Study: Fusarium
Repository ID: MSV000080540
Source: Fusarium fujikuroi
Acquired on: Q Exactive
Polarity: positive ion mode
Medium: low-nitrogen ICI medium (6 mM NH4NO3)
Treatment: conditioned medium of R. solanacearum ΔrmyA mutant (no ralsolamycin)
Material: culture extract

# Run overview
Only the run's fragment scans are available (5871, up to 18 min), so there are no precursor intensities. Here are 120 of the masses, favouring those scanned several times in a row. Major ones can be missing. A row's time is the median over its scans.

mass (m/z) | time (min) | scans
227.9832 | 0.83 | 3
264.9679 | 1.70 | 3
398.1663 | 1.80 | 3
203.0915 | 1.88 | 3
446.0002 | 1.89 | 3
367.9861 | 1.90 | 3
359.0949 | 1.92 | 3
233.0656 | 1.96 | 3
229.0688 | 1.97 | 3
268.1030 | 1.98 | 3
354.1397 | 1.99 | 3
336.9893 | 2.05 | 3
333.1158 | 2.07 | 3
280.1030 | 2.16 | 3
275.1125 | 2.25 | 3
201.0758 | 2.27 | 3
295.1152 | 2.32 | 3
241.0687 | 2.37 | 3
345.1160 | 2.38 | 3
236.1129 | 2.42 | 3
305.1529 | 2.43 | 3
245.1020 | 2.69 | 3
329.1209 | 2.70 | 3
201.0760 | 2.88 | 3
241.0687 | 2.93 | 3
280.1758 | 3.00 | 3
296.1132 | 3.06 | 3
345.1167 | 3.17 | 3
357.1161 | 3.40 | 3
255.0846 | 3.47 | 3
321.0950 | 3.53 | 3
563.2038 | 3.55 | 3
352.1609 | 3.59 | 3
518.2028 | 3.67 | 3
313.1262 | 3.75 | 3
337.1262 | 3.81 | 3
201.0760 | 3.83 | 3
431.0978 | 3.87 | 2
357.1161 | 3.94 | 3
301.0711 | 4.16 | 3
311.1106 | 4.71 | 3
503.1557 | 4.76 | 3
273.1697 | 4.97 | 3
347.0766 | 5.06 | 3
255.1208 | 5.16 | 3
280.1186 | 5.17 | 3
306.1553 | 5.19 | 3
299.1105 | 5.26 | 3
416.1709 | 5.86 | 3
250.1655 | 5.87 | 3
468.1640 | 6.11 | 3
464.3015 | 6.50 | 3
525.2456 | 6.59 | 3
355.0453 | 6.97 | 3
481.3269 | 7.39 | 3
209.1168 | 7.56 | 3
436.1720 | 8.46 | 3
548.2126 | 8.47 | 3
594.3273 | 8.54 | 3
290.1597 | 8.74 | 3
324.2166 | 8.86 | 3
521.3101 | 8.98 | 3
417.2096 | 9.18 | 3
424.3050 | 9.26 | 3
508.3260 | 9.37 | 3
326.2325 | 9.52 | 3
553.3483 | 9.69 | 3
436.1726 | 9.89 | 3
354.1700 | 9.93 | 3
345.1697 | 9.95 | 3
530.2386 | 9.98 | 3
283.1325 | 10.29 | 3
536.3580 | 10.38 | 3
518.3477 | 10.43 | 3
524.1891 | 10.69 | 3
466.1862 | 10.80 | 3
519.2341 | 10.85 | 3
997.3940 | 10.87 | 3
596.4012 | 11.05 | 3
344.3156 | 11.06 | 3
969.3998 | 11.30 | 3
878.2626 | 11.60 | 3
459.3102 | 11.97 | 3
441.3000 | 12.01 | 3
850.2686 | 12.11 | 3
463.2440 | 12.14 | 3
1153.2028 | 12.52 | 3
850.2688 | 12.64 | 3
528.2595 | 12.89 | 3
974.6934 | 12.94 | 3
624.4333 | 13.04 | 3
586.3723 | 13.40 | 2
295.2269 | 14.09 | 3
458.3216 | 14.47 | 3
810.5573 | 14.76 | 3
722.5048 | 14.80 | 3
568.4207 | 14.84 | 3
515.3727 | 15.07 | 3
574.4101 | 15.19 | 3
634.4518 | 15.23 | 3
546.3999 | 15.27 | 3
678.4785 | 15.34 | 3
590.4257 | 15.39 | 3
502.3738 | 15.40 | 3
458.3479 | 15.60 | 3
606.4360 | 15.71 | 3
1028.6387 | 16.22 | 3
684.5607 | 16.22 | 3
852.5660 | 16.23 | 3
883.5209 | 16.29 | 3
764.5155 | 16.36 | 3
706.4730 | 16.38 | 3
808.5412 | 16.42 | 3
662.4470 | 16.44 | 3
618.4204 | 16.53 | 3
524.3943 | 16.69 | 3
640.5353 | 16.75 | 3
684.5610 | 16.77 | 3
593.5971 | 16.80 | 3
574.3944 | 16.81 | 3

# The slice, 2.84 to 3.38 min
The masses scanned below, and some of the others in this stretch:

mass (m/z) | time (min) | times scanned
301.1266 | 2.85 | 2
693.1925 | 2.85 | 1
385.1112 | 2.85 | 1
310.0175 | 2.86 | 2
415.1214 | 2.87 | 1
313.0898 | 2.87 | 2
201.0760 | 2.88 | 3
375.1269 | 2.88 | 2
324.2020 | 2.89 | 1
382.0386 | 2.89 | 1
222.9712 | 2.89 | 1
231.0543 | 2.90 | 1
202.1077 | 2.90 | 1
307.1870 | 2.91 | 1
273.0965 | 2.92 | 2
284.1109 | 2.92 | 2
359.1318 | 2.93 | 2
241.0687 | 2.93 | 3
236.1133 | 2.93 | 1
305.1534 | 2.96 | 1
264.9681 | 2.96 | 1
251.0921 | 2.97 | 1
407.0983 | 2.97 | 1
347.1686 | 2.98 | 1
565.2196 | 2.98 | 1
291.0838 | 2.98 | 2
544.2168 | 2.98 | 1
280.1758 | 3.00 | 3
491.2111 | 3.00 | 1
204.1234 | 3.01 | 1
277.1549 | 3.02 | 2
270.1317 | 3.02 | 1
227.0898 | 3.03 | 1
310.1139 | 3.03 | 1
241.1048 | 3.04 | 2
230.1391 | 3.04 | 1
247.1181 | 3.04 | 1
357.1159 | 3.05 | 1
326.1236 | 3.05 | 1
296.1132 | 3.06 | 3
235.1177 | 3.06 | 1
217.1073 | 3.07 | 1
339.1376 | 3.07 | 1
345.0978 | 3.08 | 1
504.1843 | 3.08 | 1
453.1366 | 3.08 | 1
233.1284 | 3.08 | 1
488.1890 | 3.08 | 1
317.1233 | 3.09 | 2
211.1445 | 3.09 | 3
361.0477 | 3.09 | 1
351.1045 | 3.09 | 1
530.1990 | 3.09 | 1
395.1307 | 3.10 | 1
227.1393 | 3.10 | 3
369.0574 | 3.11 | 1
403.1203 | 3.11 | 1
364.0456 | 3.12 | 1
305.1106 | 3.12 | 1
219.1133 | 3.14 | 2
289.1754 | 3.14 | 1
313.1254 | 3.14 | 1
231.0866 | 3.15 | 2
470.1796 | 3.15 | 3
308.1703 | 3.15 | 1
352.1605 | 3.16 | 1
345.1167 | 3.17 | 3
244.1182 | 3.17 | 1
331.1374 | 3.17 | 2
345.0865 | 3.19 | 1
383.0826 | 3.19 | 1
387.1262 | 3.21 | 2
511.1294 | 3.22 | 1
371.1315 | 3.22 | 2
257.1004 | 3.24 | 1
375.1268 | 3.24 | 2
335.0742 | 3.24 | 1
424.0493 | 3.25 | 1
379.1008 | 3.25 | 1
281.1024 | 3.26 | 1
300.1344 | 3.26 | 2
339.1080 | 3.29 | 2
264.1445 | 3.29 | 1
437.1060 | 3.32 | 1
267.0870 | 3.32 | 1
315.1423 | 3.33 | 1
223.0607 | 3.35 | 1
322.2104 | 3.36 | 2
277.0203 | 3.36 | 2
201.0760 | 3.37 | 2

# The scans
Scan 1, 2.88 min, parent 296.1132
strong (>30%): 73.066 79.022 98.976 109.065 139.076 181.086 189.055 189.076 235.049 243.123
Likely formula C14H17NO6 ([M+H]+, ion C14H18NO6+). This scan alone may not settle the call.
Annotated peaks: 235.049: C11H9NO5+•; 189.076: C8H13O5+ (loss of C6H5NO); 189.055: C11H9O3+ (loss of C3H9NO3); 181.086: C10H13O3+ (loss of C4H5NO3); 139.076: C8H11O2+ (loss of C6H7NO4); 109.065: C7H9O+ (loss of C7H9NO5); 73.066: C4H9O+

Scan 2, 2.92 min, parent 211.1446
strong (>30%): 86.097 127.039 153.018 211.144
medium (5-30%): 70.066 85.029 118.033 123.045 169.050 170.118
Tentative composition C11H19N2O2+. This scan alone may not settle the call.

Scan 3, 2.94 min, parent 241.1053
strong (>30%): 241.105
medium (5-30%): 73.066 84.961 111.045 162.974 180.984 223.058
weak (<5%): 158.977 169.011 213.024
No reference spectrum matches. No confident formula. By mass alone: 73.066 C4H9O+.

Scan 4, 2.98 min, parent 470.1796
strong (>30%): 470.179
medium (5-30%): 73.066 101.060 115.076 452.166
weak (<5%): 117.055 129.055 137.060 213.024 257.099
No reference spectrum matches. No confident formula. By mass alone: 129.055 C6H9O3+, 117.055 C5H9O3+, 115.076 C6H11O2+, 101.060 C5H9O2+, 73.066 C4H9O+.

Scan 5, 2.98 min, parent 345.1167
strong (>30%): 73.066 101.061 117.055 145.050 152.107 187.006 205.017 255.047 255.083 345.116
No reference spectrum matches. No confident formula. By mass alone: 117.055 C5H9O3+, 101.061 C5H9O2+, 73.066 C4H9O+.

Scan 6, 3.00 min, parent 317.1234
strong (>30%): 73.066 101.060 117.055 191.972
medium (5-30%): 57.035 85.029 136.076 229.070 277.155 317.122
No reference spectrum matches. No confident formula. By mass alone: 117.055 C5H9O3+, 101.060 C5H9O2+, 85.029 C4H5O2+, 73.066 C4H9O+.

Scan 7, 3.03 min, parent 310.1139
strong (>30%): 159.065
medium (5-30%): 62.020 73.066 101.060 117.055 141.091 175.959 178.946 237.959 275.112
Likely formula C11H16O9 ([M+NH4]+, ion C11H20NO9+). This scan alone may not settle the call.
Annotated peaks: 159.065: C7H11O4+ (loss of C4H9NO5); 141.091: C8H13O2+ (loss of C3H7NO7); 117.055: C5H9O3+ (loss of C6H11NO6); 101.060: C5H9O2+; 73.066: C4H9O+

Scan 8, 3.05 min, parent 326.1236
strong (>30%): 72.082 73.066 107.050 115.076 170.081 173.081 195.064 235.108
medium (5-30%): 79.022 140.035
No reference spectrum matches. No confident formula. By mass alone: 140.035 C6H6NO3+, 115.076 C6H11O2+, 107.050 C7H7O+, 73.066 C4H9O+.

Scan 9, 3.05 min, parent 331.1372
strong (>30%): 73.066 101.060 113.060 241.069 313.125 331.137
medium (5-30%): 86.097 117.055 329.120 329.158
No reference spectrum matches. No confident formula. By mass alone: 117.055 C5H9O3+, 113.060 C6H9O2+, 101.060 C5H9O2+, 86.097 C5H12N+, 73.066 C4H9O+. Possible markers: 86.097 (leucine or isoleucine immonium).

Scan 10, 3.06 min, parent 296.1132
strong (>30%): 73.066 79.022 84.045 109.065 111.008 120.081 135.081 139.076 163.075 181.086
Likely formula C14H17NO6 ([M+H]+, ion C14H18NO6+).
Annotated peaks: 181.086: C10H13O3+ (loss of C4H5NO3); 163.075: C10H11O2+ (loss of C4H7NO4); 139.076: C8H11O2+ (loss of C6H7NO4); 135.081: C9H11O+ (loss of C5H7NO5); 120.081: C8H10N+ (loss of C6H8O6); 111.008: C5H3O3+ (loss of C9H15NO3); 109.065: C7H9O+ (loss of C7H9NO5); 84.045: C4H6NO+; 73.066: C4H9O+

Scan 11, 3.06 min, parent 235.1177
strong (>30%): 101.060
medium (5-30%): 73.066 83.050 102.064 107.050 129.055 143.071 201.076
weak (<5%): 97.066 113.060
Likely formula C10H18O6 ([M+H]+, ion C10H19O6+).
Annotated peaks: 201.076: C9H13O5+; 143.071: C7H11O3+ (loss of C3H8O3); 129.055: C6H9O3+ (loss of C4H10O3); 113.060: C6H9O2+ (loss of C4H10O4); 107.050: C7H7O+; 101.060: C5H9O2+ (loss of C5H10O4); 83.050: C5H7O+ (loss of C5H12O5); 73.066: C4H9O+ (loss of C6H10O5)
Chance of each structure for C10H18O6 [M+H]+: O=C(CCCCO)CC(=O)OC(CO)CO (in silico), p=0.08; O=C(CCCCO)CC(=O)OCC(O)CO (in silico), p=0.04; other, p=0.88

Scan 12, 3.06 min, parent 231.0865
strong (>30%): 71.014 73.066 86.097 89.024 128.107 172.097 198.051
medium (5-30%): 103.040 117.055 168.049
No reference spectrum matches. No confident formula. By mass alone: 117.055 C5H9O3+, 103.040 C4H7O3+, 89.024 C3H5O3+, 73.066 C4H9O+, 71.014 C3H3O2+.

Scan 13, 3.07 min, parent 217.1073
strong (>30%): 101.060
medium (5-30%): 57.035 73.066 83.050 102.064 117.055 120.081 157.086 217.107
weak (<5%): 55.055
Comes out with scan 11, and together they fit one molecule, C10H18O6, as [M+H]+ there and [M+H-H2O]+ here. From this scan alone: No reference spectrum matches. Candidate ion formulas, none certain: C10H17O5+ 0.52. If right, neutral C10H16O5, [M+H]+. Under C10H17O5+: fragments: 157.086 C8H13O3+, 117.055 C5H9O3+, 101.060 C5H9O2+, 83.050 C5H7O+, 73.066 C4H9O+, 57.035 C3H5O+. Neutral losses: C2H4O2 to 157.086.

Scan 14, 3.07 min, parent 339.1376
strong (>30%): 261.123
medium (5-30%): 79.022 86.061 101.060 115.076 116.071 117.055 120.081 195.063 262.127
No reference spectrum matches. Candidate ion formulas, none certain: C16H23N2O4S+ 0.31. By mass alone: 120.081 C8H10N+, 117.055 C5H9O3+, 116.071 C5H10NO2+, 115.076 C6H11O2+, 101.060 C5H9O2+, 86.061 C4H8NO+. Possible markers: 120.081 (phenylalanine immonium).

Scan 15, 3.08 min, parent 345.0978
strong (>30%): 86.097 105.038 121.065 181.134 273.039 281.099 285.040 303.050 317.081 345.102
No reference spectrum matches. No confident formula. By mass alone: 121.065 C8H9O+, 86.097 C5H12N+. Possible markers: 86.097 (leucine or isoleucine immonium).

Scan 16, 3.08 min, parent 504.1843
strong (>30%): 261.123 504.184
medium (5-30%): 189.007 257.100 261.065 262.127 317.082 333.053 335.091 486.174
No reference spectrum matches. No confident formula.

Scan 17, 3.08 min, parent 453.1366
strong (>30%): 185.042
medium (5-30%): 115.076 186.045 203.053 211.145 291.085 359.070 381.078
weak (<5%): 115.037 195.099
Likely formula C19H26O11 ([M+Na]+, ion C19H26NaO11+).
Annotated peaks: 291.085: C13H16NaO6+ (loss of C6H10O5); 203.053: C6H12NaO6+; 195.099: C9H16NaO3+; 185.042: C6H10NaO5+; 115.076: C6H11O2+; 115.037: C3H8NaO3+

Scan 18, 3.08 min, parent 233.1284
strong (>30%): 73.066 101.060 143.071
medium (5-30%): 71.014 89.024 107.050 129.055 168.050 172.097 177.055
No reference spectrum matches. No confident formula. By mass alone: 107.050 C7H7O+, 101.060 C5H9O2+, 73.066 C4H9O+, 71.014 C3H3O2+.

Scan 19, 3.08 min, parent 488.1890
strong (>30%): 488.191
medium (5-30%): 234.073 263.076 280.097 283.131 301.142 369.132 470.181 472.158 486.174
Likely formula C23H31NO9 ([M+Na]+, ion C23H31NNaO9+).
Annotated peaks: 488.191: precursor; 472.158: C22H27NNaO9+ (loss of CH4); 470.181: C23H29NNaO8+ (loss of H2O); 369.132: C19H22NaO6+ (loss of C4H9NO3); 301.142: C16H22NaO4+ (loss of C7H9NO5); 283.131: C16H20NaO3+; 263.076: C10H15O8+

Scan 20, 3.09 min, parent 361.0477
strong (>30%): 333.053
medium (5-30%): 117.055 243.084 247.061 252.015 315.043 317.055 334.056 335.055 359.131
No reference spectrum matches. No confident formula. Neutral losses: CO to 333.053. By mass alone: 117.055 C5H9O3+.

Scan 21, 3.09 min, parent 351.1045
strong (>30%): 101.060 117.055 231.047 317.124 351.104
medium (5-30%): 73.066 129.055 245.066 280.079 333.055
Likely formula C15H20O8 ([M+Na]+, ion C15H20NaO8+). This scan alone may not settle the call.
Annotated peaks: 351.104: precursor; 245.066: C10H13O7+ (loss of C5H7NaO); 231.047: C7H12NaO7+ (loss of C8H8O); 129.055: C6H9O3+; 117.055: C5H9O3+; 101.060: C5H9O2+; 73.066: C4H9O+

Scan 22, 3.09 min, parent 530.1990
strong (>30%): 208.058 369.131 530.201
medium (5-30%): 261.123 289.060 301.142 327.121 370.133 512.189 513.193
Likely formula C25H33NO10 ([M+Na]+, ion C25H33NNaO10+).
Annotated peaks: 530.201: precursor; 512.189: C25H31NNaO9+ (loss of H2O); 369.131: C19H22NaO6+ (loss of C6H11NO4); 327.121: C17H20NaO5+; 301.142: C16H22NaO4+; 289.060: C14H11NO6+•; 208.058: C8H11NNaO4+

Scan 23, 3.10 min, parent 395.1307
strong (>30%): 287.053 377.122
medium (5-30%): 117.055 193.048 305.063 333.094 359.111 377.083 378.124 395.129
Tentative composition C17H24NaO9+.
Annotated peaks: 395.129: precursor; 377.122: C17H22NaO8+ (loss of H2O); 333.094: C15H18NaO7+ (loss of C2H6O2); 305.063: C13H14NaO7+ (loss of C4H10O2); 193.048: C8H10NaO4+; 117.055: C5H9O3+

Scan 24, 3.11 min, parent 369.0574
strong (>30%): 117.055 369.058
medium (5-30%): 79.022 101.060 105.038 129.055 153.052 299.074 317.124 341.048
Tentative composition C17H14NaO8+. This ion alone may not settle the call.

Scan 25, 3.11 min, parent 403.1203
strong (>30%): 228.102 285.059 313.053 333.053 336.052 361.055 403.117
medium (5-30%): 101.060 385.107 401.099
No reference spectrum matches. No confident formula. By mass alone: 101.060 C5H9O2+.

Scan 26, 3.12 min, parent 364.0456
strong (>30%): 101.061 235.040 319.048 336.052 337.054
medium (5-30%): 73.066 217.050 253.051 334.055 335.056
Likely metal adduct ion.

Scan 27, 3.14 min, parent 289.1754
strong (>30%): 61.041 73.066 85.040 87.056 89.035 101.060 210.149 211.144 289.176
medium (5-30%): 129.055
Likely formula C13H24N2O5 ([M+H]+, ion C13H25N2O5+).
Annotated peaks: 289.176: precursor; 211.144: C11H19N2O2+ (loss of C2H6O3); 210.149: C12H20NO2+ (loss of CH5NO3); 129.055: C6H9O3+ (loss of C7H16N2O2); 101.060: C5H9O2+ (loss of C8H16N2O3); 89.035: C2H5N2O2+; 87.056: C3H7N2O+; 85.040: C3H5N2O+; 73.066: C4H9O+

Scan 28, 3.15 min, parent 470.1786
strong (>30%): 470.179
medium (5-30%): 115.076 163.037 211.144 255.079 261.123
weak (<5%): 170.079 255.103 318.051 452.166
The ion is C23H29NNaO8+. This ion alone may not settle the call.
Annotated peaks: 470.179: precursor; 255.103: C16H15O3+; 170.079: C6H13NNaO3+; 163.037: C7H8NaO3+; 115.076: C6H11O2+

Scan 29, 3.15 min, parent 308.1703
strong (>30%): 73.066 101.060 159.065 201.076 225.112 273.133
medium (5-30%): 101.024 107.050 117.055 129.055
Likely formula C13H22O7 ([M+NH4]+, ion C13H26NO7+).
Annotated peaks: 273.133: C13H21O6+ (loss of H2O + NH3); 225.112: C12H17O4+; 159.065: C7H11O4+ (loss of C6H15NO3); 129.055: C6H9O3+ (loss of C7H17NO4); 117.055: C5H9O3+ (loss of C8H17NO4); 107.050: C7H7O+; 101.060: C5H9O2+; 101.024: C4H5O3+; 73.066: C4H9O+

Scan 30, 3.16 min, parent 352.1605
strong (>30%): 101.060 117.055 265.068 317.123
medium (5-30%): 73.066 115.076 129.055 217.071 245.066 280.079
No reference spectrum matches. No confident formula. By mass alone: 117.055 C5H9O3+, 115.076 C6H11O2+, 101.060 C5H9O2+, 73.066 C4H9O+.

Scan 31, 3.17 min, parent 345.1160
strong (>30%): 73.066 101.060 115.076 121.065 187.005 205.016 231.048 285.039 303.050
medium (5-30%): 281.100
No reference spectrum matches. No confident formula. By mass alone: 121.065 C8H9O+, 115.076 C6H11O2+, 101.060 C5H9O2+, 73.066 C4H9O+.

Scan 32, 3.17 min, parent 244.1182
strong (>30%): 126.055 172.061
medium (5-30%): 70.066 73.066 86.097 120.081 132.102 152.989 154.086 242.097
Tentative composition C11H18NO5+. This ion alone may not settle the call.
Annotated peaks: 172.061: C7H10NO4+ (loss of C4H8O); 154.086: C8H12NO2+ (loss of C3H6O3); 132.102: C6H14NO2+ (loss of C5H4O3); 126.055: C6H8NO2+ (loss of C5H10O3); 120.081: C8H10N+ (loss of C3H8O5); 86.097: C5H12N+ (loss of C6H6O5); 73.066: C4H9O+ (loss of C7H9NO4); 70.066: C4H8N+ (loss of C7H10O5)

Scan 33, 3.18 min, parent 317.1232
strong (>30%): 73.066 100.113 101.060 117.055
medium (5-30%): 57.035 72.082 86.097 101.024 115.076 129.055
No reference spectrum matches. No confident formula. By mass alone: 129.055 C6H9O3+, 117.055 C5H9O3+, 115.076 C6H11O2+, 101.060 C5H9O2+, 101.024 C4H5O3+, 100.113 C6H14N+, 86.097 C5H12N+, 73.066 C4H9O+, 72.082 C4H10N+. Possible markers: 86.097 (leucine or isoleucine immonium).

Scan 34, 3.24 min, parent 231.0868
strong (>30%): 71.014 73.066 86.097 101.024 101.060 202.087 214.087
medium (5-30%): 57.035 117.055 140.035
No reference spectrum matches. No confident formula. By mass alone: 117.055 C5H9O3+, 101.060 C5H9O2+, 101.024 C4H5O3+, 73.066 C4H9O+, 71.014 C3H3O2+.

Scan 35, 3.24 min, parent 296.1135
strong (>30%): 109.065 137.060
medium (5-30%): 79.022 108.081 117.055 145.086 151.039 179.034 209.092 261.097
Likely formula C14H17NO6 ([M+H]+, ion C14H18NO6+). This scan alone may not settle the call.
Annotated peaks: 179.034: C9H7O4+ (loss of C5H11NO2); 151.039: C8H7O3+ (loss of C6H11NO3); 145.086: C7H13O3+ (loss of C7H5NO3); 137.060: C8H9O2+ (loss of C6H9NO4); 117.055: C5H9O3+ (loss of C9H9NO3); 109.065: C7H9O+ (loss of C7H9NO5); 108.081: C7H10N+ (loss of C7H8O6)

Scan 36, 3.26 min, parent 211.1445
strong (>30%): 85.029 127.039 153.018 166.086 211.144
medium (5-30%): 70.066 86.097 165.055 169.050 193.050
The ion is C11H19N2O2+. This scan alone may not settle the call.

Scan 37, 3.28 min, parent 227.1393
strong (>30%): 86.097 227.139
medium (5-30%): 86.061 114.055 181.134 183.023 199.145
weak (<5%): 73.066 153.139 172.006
The ion is C11H19N2O3+.
Annotated peaks: 227.139: precursor; 199.145: C10H19N2O2+ (loss of CO); 181.134: C10H17N2O+ (loss of CH2O2); 153.139: C9H17N2+ (loss of C2H2O3); 114.055: C5H8NO2+ (loss of C6H11NO); 86.097: C5H12N+ (loss of C6H7NO3); 86.061: C4H8NO+ (loss of C7H11NO2); 73.066: C4H9O+ (loss of C7H10N2O2)

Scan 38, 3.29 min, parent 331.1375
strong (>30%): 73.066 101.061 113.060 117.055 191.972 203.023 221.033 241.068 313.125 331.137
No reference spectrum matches. No confident formula. By mass alone: 117.055 C5H9O3+, 113.060 C6H9O2+, 101.061 C5H9O2+, 73.066 C4H9O+.

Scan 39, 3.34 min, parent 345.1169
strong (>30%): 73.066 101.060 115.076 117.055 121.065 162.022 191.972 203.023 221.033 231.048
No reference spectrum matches. No confident formula. By mass alone: 121.065 C8H9O+, 117.055 C5H9O3+, 115.076 C6H11O2+, 101.060 C5H9O2+, 73.066 C4H9O+.

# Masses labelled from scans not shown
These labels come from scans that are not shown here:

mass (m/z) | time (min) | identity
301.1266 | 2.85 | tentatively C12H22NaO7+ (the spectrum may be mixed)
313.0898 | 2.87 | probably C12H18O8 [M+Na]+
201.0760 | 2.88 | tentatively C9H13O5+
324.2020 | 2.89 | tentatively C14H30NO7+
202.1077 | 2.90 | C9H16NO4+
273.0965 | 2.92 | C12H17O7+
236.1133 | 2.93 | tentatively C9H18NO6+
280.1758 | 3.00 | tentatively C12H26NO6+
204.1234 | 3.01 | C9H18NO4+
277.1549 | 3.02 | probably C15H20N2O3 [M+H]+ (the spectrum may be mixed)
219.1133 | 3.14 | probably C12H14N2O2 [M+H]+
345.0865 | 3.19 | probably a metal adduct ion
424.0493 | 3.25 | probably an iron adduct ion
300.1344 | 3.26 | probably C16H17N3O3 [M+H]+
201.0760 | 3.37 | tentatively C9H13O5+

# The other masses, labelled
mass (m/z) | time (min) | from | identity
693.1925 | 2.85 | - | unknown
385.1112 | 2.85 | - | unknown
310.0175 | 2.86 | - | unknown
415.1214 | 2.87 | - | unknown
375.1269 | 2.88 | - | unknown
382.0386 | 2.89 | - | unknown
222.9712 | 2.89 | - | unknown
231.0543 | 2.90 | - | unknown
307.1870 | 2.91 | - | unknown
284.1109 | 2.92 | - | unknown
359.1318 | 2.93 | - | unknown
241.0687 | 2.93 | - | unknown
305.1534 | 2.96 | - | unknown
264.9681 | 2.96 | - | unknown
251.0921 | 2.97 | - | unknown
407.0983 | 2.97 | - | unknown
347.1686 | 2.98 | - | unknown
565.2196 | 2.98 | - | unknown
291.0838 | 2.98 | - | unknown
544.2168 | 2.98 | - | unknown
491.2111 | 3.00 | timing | probably [2M+Na]+ of the molecule that gives 235.1177 (C10H18O6)
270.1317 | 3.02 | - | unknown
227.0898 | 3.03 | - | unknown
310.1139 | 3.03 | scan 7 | probably C11H16O9 [M+NH4]+
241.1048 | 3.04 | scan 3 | unknown
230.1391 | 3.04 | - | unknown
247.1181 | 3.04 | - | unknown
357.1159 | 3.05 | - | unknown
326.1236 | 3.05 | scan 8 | unknown
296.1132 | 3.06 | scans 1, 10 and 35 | probably C14H17NO6 [M+H]+
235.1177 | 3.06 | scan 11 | probably C10H18O6 [M+H]+
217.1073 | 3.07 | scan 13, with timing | probably [M+H-H2O]+ of the molecule that gives 235.1177 (C10H18O6)
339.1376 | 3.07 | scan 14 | unknown
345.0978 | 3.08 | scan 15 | unknown
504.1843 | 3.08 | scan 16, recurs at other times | unknown (perhaps background, or a peak's tail)
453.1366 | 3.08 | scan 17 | probably C19H26O11 [M+Na]+
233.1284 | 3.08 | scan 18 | unknown
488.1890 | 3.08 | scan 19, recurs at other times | probably C23H31NO9 [M+Na]+ (perhaps background, or a peak's tail)
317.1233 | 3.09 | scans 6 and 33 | unknown
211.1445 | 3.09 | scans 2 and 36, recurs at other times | tentatively C11H19N2O2+ (perhaps background, or a peak's tail)
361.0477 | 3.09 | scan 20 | unknown
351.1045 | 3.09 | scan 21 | probably C15H20O8 [M+Na]+
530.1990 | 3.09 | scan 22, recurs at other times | probably C25H33NO10 [M+Na]+ (perhaps background, or a peak's tail)
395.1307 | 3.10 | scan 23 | tentatively C17H24NaO9+
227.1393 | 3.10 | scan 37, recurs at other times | C11H19N2O3+ (perhaps background, or a peak's tail)
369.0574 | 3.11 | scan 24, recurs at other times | tentatively C17H14NaO8+ (perhaps background, or a peak's tail)
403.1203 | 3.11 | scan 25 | unknown
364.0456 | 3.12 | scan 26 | probably a metal adduct ion
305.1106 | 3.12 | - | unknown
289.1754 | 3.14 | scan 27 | probably C13H24N2O5 [M+H]+
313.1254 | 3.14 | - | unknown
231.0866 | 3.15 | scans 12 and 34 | unknown
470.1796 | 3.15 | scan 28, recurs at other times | probably C23H29NNaO8+ (perhaps background, or a peak's tail)
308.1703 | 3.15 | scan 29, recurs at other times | probably C13H22O7 [M+NH4]+ (perhaps background, or a peak's tail)
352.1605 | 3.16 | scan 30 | unknown
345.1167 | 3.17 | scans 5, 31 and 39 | unknown
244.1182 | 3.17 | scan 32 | tentatively C11H18NO5+
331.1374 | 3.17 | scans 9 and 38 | unknown
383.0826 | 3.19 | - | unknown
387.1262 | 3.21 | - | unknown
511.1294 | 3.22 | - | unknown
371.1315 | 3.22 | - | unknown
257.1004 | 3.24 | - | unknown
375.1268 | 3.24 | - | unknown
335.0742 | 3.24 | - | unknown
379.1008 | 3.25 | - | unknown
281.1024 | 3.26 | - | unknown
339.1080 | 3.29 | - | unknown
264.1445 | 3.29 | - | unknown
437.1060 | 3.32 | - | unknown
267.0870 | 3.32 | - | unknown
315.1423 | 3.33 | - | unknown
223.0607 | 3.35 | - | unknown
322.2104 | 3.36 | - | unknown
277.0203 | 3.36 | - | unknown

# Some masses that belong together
- At 3.06 min, 3 masses probably come from one molecule, C10H18O6: 235.1177 [M+H]+, 217.1073 [M+H-H2O]+ and 491.2111 [2M+Na]+.